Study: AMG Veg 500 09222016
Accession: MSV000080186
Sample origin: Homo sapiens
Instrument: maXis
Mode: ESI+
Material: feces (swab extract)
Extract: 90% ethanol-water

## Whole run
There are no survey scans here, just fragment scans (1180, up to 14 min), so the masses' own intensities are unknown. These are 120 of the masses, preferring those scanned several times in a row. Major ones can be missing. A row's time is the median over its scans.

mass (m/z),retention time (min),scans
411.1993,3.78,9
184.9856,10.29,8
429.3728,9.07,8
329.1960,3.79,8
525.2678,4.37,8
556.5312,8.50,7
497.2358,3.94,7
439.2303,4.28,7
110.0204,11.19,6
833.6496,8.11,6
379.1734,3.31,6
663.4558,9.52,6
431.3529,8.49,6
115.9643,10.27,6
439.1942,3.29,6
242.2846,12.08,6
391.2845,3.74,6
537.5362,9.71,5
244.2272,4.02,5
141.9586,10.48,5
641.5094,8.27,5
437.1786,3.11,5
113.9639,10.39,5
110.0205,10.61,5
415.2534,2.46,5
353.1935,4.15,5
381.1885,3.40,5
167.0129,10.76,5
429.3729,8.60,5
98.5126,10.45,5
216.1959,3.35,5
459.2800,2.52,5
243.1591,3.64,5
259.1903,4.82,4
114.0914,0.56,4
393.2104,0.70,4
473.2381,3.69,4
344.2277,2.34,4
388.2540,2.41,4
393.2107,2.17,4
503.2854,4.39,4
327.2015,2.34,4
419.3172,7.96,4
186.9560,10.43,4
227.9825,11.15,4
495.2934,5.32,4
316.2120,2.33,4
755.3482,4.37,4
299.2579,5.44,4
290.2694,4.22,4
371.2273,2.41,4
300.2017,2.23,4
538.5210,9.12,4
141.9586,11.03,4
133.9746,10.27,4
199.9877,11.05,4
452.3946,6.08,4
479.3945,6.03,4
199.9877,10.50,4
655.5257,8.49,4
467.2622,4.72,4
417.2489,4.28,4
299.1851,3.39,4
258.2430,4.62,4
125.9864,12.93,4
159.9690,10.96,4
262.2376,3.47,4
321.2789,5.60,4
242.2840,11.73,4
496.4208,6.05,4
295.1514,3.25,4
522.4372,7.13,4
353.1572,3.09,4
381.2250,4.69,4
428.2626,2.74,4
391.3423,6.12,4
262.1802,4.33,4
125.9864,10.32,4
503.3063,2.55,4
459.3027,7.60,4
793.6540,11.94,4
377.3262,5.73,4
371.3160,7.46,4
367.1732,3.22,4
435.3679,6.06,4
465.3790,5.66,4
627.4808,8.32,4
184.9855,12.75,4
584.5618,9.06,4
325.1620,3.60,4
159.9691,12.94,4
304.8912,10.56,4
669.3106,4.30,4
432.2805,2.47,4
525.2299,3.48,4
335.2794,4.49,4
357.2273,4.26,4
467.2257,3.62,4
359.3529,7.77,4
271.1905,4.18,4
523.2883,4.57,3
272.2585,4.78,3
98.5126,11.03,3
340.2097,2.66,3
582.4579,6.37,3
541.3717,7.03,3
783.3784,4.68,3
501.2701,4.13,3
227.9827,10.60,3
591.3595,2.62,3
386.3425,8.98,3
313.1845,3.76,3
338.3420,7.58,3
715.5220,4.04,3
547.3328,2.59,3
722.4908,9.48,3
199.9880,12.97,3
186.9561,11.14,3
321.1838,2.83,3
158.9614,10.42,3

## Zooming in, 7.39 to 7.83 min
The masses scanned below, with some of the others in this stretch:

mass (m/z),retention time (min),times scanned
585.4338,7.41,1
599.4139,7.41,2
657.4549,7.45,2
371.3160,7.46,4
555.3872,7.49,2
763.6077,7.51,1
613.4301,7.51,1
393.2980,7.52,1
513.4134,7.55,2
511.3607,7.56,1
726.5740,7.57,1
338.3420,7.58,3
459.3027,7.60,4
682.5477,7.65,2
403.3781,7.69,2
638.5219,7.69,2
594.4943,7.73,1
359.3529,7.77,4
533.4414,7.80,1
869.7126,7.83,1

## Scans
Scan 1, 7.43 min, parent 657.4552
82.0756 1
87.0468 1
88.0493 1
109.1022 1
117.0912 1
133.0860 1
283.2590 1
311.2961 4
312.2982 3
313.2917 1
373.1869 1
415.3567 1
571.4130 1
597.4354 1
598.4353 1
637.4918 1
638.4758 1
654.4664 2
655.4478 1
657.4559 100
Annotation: Tentatively CCCCCCCCCCCCCCCCCC(=O)OCCOCCOCCOCCOCCOCCOCCOC(C)=O or a related isomer (C34H66O10, [M+Na]+).

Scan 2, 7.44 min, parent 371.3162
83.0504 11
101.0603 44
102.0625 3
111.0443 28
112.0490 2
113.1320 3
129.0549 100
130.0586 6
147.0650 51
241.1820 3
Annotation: Formula C22H42O4, ion [M+H]+. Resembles Di(2-ethylhexyl) adipate (CCCCC(CC)COC(=O)CCCCC(=O)OCC(CC)CCCC) but not peak for peak; possibly an isomer.
Fragment ions: 101.0603: C5H9O2+ | 111.0443: C6H7O2+ | 129.0549: C6H9O3+ | 147.0650: C6H11O4+

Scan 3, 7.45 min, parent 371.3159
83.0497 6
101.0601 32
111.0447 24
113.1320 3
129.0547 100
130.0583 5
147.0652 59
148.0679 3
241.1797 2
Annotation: [M+H]+ of Di(2-ethylhexyl) adipate (C22H42O4); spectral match. CCCCC(CC)COC(=O)CCCCC(=O)OCC(CC)CCCC.
Fragment ions: 101.0601: C5H9O2+ | 111.0447: C6H7O2+ | 129.0547: C6H9O3+ | 147.0652: C6H11O4+ | 241.1797: C14H25O3+ (piece *C(=O)CCCCC(=O)OCC(CC)CCCC)

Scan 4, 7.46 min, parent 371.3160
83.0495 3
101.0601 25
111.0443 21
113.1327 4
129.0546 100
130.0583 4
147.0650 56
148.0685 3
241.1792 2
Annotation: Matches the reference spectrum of Di(2-ethylhexyl) adipate. Formula C22H42O4, ion [M+H]+, structure C(CC)(CCCC)COC(=O)CCCCC(=O)OCC(CC)CCCC.
Fragment ions: 101.0601: C5H9O2+ | 111.0443: C6H7O2+ | 129.0546: C6H9O3+ | 147.0650: C6H11O4+ | 241.1792: C14H25O3+ (piece *C(=O)CCCCC(=O)OCC(CC)CCCC)

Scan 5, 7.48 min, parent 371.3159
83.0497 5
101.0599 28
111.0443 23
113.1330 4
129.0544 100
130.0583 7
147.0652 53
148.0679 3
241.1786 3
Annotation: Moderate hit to Di(2-ethylhexyl) adipate, CCCCC(CC)COC(=O)CCCCC(=O)OCC(CC)CCCC; C22H42O4 as [M+H]+. The formula is firmer than the structure.
Fragment ions: 101.0599: C5H9O2+ | 111.0443: C6H7O2+ | 129.0544: C6H9O3+ | 147.0652: C6H11O4+

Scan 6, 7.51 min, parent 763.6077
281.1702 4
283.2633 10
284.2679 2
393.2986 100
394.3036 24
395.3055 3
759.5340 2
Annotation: Elutes with scan 3, and together they fit one molecule, C22H42O4, as [M+H]+ there and [2M+Na]+ here. The ion is then C44H84NaO8+.
Fragment ions: 283.2633: C18H35O2+

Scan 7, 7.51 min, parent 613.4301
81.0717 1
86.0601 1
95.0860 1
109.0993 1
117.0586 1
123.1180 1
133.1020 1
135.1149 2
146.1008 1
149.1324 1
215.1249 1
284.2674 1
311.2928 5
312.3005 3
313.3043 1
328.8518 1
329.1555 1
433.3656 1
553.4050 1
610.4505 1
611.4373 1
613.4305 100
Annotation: Tentative composition C32H62NaO9+. This scan alone may not settle the call.

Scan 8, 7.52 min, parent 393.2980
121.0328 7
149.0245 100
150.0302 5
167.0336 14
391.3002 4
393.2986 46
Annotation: Comes out with scan 3, and together they fit one molecule, C22H42O4, as [M+H]+ there and [M+Na]+ here. So this ion is probably C22H42NaO4+.

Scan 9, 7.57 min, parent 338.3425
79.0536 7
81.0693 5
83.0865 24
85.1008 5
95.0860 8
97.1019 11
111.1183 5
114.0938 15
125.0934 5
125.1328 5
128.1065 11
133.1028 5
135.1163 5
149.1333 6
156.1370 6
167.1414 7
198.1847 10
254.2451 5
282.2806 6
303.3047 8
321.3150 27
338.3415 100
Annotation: Likely formula C22H43NO ([M+H]+, ion C22H44NO+). This scan alone may not settle the call. (p = 0.85).
Fragment ions: 79.0536: C6H7+ | 81.0693: C6H9+ | 83.0865: C6H11+ | 85.1008: C6H13+ | 95.0860: C7H11+ | 97.1019: C7H13+ | 125.1328: C9H17+ | 128.1065: C7H14NO+ | 135.1163: C10H15+ | 149.1333: C11H17+ | 198.1847: C12H24NO+ | 282.2806: C18H36NO+ (C4H8 lost) | 303.3047: C22H39+ (H2O + NH3 lost) | 321.3150: C22H41O+ (NH3 lost) | 338.3415: precursor

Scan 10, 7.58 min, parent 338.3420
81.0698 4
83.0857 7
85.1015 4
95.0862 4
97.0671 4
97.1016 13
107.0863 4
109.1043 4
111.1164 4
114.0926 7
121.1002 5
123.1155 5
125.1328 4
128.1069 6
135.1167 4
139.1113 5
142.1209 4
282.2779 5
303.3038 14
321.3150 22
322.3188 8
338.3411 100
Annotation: Likely formula C22H43NO ([M+H]+, ion C22H44NO+). (p = 0.97). Likely class: Fatty Acyls.
Fragment ions: 81.0698: C6H9+ | 83.0857: C6H11+ | 85.1015: C6H13+ | 95.0862: C7H11+ | 97.1016: C7H13+ | 107.0863: C8H11+ | 111.1164: C8H15+ | 125.1328: C9H17+ | 128.1069: C7H14NO+ | 135.1167: C10H15+ | 139.1113: C9H15O+ | 282.2779: C18H36NO+ (C4H8 lost) | 303.3038: C22H39+ (H2O + NH3 lost) | 321.3150: C22H41O+ (NH3 lost) | 338.3411: precursor

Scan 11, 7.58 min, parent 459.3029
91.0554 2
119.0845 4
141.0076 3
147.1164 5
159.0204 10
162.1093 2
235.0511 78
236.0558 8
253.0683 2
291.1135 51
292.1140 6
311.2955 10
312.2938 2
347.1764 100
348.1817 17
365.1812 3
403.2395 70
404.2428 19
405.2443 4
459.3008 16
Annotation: Likely formula C28H43O3P ([M+H]+, ion C28H44O3P+). (p = 0.88). Likely class: Benzene and substituted derivatives.
Fragment ions: 147.1164: C11H15+ | 159.0204: C6H8O3P+ | 235.0511: C12H12O3P+ | 291.1135: C16H20O3P+ | 347.1764: C20H28O3P+ | 403.2395: C24H36O3P+ (C4H8 lost) | 459.3008: precursor
Possible structures for C28H43O3P [M+H]+ (probability): bis(2,4-ditert-butylphenyl) hydrogen phosphite, CC(C)(C)c1ccc(OP(O)Oc2ccc(C(C)(C)C)cc2C(C)(C)C)c(C(C)(C)C)c1: 49% | bis(3,5-ditert-butylphenyl) hydrogen phosphite, CC(C)(C)c1cc(OP(O)Oc2cc(C(C)(C)C)cc(C(C)(C)C)c2)cc(C(C)(C)C)c1: 3% | bis(3,4-ditert-butylphenyl) hydrogen phosphite, CC(C)(C)c1ccc(OP(O)Oc2ccc(C(C)(C)C)c(C(C)(C)C)c2)cc1C(C)(C)C: 3% | none of these: 45%

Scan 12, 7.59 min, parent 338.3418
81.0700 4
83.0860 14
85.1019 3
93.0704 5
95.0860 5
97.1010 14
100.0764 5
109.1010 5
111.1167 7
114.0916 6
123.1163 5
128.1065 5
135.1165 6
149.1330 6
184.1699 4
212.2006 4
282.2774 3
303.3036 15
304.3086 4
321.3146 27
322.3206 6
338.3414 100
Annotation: Lipid FA 22:1 amide (C22H43NO, [M+H]+), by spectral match.
Fragment ions: 81.0700: C6H9+ | 83.0860: C6H11+ | 85.1019: C6H13+ | 93.0704: C7H9+ | 95.0860: C7H11+ | 97.1010: C7H13+ | 100.0764: C5H10NO+ | 109.1010: C8H13+ | 111.1167: C8H15+ | 114.0916: C6H12NO+ | 123.1163: C9H15+ | 128.1065: C7H14NO+ | 135.1165: C10H15+ | 149.1330: C11H17+ | 184.1699: C11H22NO+ | 212.2006: C13H26NO+ | 303.3036: C22H39+ (H2O + NH3 lost) | 321.3146: C22H41O+ (NH3 lost) | 338.3414: precursor

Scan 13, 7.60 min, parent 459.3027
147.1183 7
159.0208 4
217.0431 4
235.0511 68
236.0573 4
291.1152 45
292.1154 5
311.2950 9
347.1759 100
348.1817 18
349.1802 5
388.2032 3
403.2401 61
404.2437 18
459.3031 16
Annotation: Likely formula C28H43O3P ([M+H]+, ion C28H44O3P+). (p = 0.89).
Fragment ions: 235.0511: C12H12O3P+ | 291.1152: C16H20O3P+ | 347.1759: C20H28O3P+ | 403.2401: C24H36O3P+ (C4H8 lost) | 459.3031: precursor
Possible structures for C28H43O3P [M+H]+ (probability): bis(2,4-ditert-butylphenyl) hydrogen phosphite, CC(C)(C)c1ccc(OP(O)Oc2ccc(C(C)(C)C)cc2C(C)(C)C)c(C(C)(C)C)c1: 49% | bis(3,5-ditert-butylphenyl) hydrogen phosphite, CC(C)(C)c1cc(OP(O)Oc2cc(C(C)(C)C)cc(C(C)(C)C)c2)cc(C(C)(C)C)c1: 3% | bis(3,4-ditert-butylphenyl) hydrogen phosphite, CC(C)(C)c1ccc(OP(O)Oc2ccc(C(C)(C)C)c(C(C)(C)C)c2)cc1C(C)(C)C: 3% | none of these: 45%

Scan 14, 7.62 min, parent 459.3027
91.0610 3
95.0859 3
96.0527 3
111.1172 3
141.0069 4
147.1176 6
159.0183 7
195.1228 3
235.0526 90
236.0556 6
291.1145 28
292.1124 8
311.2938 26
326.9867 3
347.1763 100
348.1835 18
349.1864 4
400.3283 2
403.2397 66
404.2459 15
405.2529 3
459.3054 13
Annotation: Likely formula C28H43O3P ([M+H]+, ion C28H44O3P+). (p = 0.87). Likely class: Benzene and substituted derivatives.
Fragment ions: 147.1176: C11H15+ | 235.0526: C12H12O3P+ | 291.1145: C16H20O3P+ | 347.1763: C20H28O3P+ | 348.1835: C20H29O3P+• | 403.2397: C24H36O3P+ (C4H8 lost) | 459.3054: precursor
Possible structures for C28H43O3P [M+H]+ (probability): bis(2,4-ditert-butylphenyl) hydrogen phosphite, CC(C)(C)c1ccc(OP(O)Oc2ccc(C(C)(C)C)cc2C(C)(C)C)c(C(C)(C)C)c1: 49% | bis(3,5-ditert-butylphenyl) hydrogen phosphite, CC(C)(C)c1cc(OP(O)Oc2cc(C(C)(C)C)cc(C(C)(C)C)c2)cc(C(C)(C)C)c1: 3% | bis(3,4-ditert-butylphenyl) hydrogen phosphite, CC(C)(C)c1ccc(OP(O)Oc2ccc(C(C)(C)C)c(C(C)(C)C)c2)cc1C(C)(C)C: 3% | none of these: 45%

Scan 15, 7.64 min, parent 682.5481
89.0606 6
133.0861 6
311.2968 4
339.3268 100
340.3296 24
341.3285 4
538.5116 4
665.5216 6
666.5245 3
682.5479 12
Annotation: Likely formula C36H72O10 ([M+NH4]+, ion C36H76NO10+). (p = 0.87).
Fragment ions: 339.3268: C22H43O2+ | 665.5216: C36H73O10+ (NH3 lost) | 682.5479: precursor
Possible structures for C36H72O10 [M+NH4]+ (probability): CCCCCCCCCCCCCCCCCCCC(=O)OCCOCCOCCOCCOCCOCCOCCOCCO (in silico): 18% | CCCCCCCCC=CCCCCCCCCOCCOCCOCCOCCOCCOCCOCCOCCOCCO: 5% | none of these: 77%

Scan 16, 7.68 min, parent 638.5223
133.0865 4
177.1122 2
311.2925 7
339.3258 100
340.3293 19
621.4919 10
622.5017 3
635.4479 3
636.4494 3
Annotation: Likely formula C34H68O9 ([M+NH4]+, ion C34H72NO9+). (p = 0.94).
Fragment ions: 339.3258: C22H43O2+ | 621.4919: C34H69O9+ (NH3 lost)
Possible structures for C34H68O9 [M+NH4]+ (probability): CCCCCCCCCCCCCCCCCCCC(=O)OCCOCCOCCOCCOCCOCCOCCO (in silico): 18% | CCCCCCCCC=CCCCCCCCCOCCOCCOCCOCCOCCOCCOCCOCCO: 7% | none of these: 75%

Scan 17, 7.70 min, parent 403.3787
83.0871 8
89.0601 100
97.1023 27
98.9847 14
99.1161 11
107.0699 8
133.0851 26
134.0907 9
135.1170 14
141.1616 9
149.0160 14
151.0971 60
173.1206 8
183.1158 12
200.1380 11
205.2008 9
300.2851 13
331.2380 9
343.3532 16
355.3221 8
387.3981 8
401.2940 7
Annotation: Likely formula C24H50O4 ([M+H]+, ion C24H51O4+). (p = 0.95). Likely class: Organooxygen compounds.
Fragment ions: 99.1161: C7H15+ | 107.0699: C4H11O3+ | 135.1170: C10H15+ | 151.0971: C6H15O4+ | 355.3221: C22H43O3+
Possible structures for C24H50O4 [M+H]+ (probability): 2-[2-(2-octadecoxyethoxy)ethoxy]ethanol, CCCCCCCCCCCCCCCCCCOCCOCCOCCO: 38% | none of these: 62%

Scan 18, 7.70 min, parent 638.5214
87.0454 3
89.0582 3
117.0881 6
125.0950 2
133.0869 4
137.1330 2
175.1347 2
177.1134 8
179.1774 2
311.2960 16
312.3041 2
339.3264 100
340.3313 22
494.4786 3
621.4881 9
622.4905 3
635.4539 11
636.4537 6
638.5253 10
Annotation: Likely formula C34H68O9 ([M+NH4]+, ion C34H72NO9+). (p = 0.91).
Fragment ions: 311.2960: C20H39O2+ | 339.3264: C22H43O2+ | 638.5253: precursor
Possible structures for C34H68O9 [M+NH4]+ (probability): CCCCCCCCCCCCCCCCCCCC(=O)OCCOCCOCCOCCOCCOCCOCCO (in silico): 18% | CCCCCCCCC=CCCCCCCCCOCCOCCOCCOCCOCCOCCOCCOCCO: 7% | none of these: 75%

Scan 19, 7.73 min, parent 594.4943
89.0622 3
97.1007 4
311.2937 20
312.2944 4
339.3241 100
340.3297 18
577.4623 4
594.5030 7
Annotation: Likely formula C32H64O8 ([M+NH4]+, ion C32H68NO8+). Much of the strong signal is not assigned to this ion.

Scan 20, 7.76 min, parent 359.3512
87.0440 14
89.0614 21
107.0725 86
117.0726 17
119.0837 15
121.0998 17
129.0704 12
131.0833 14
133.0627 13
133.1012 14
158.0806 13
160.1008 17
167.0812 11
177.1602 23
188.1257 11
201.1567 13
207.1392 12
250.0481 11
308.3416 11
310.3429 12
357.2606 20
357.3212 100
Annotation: The ion is C22H47O3+. This scan alone may not settle the call. Much of the strong signal is not assigned to this ion.

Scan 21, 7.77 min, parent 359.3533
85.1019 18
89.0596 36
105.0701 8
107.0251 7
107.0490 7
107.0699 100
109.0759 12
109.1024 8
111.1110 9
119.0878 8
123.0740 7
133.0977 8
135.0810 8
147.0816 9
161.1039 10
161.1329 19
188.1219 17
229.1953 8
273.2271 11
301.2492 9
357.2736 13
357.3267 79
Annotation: Tentative composition C22H47O3+. This scan alone may not settle the call.

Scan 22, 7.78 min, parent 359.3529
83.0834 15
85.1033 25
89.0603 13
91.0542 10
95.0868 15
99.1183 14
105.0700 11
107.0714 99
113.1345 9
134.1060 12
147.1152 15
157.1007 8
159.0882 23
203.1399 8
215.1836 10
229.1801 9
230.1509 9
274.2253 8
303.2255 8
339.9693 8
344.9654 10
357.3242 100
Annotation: Tentative composition C22H47O3+. This scan alone may not settle the call. Much of the strong signal is not assigned to this ion.

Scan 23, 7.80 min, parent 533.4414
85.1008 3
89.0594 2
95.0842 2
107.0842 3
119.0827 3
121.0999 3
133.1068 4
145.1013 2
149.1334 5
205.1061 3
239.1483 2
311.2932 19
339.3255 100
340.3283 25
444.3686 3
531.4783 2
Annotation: Likely formula C30H60O7 ([M+H]+, ion C30H61O7+). (p = 0.79).
Fragment ions: 149.1334: C11H17+ | 311.2932: C20H39O2+ | 339.3255: C22H43O2+
Possible structures for C30H60O7 [M+H]+ (probability): CCCCCCCCCCCCCCCCCCCC(=O)OCCOCCOCCOCCOCCO (in silico): 22% | none of these: 78%

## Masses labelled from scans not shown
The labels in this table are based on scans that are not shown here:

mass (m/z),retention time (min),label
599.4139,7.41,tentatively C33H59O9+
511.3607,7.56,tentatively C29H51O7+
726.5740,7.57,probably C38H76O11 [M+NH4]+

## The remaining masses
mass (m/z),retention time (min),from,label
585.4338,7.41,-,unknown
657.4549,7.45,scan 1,"tentatively CCCCCCCCCCCCCCCCCC(=O)OCCOCCOCCOCCOCCOCCOCCOC(C)=O or an isomer, C34H66O10 [M+Na]+, usually a lab contaminant"
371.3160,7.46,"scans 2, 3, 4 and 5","putatively Di(2-ethylhexyl) adipate, C22H42O4 [M+H]+, usually a lab contaminant"
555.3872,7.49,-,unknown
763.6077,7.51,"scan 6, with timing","probably [2M+Na]+ of the molecule that gives 371.3160 (putatively Di(2-ethylhexyl) adipate), usually a lab contaminant"
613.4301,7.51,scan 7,tentatively C32H62NaO9+
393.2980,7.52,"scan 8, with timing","probably [M+Na]+ of the molecule that gives 371.3160 (putatively Di(2-ethylhexyl) adipate), usually a lab contaminant"
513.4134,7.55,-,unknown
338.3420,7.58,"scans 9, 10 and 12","putatively FA 22:1 amide, C22H43NO [M+H]+, usually a lab contaminant"
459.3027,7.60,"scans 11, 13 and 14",probably C28H43O3P [M+H]+
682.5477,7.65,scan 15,probably C36H72O10 [M+NH4]+
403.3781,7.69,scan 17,probably C24H50O4 [M+H]+
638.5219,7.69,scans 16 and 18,probably C34H68O9 [M+NH4]+
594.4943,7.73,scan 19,probably C32H64O8 [M+NH4]+ (the spectrum may be mixed)
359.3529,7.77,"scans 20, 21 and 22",probably C22H47O3+ (the spectrum may be mixed)
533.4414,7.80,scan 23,probably C30H60O7 [M+H]+
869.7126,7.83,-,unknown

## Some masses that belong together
- At 7.46 min, 3 masses probably come from one molecule, putatively Di(2-ethylhexyl) adipate (C22H42O4), usually a lab contaminant: 371.3160 [M+H]+, 393.2980 [M+Na]+ and 763.6077 [2M+Na]+.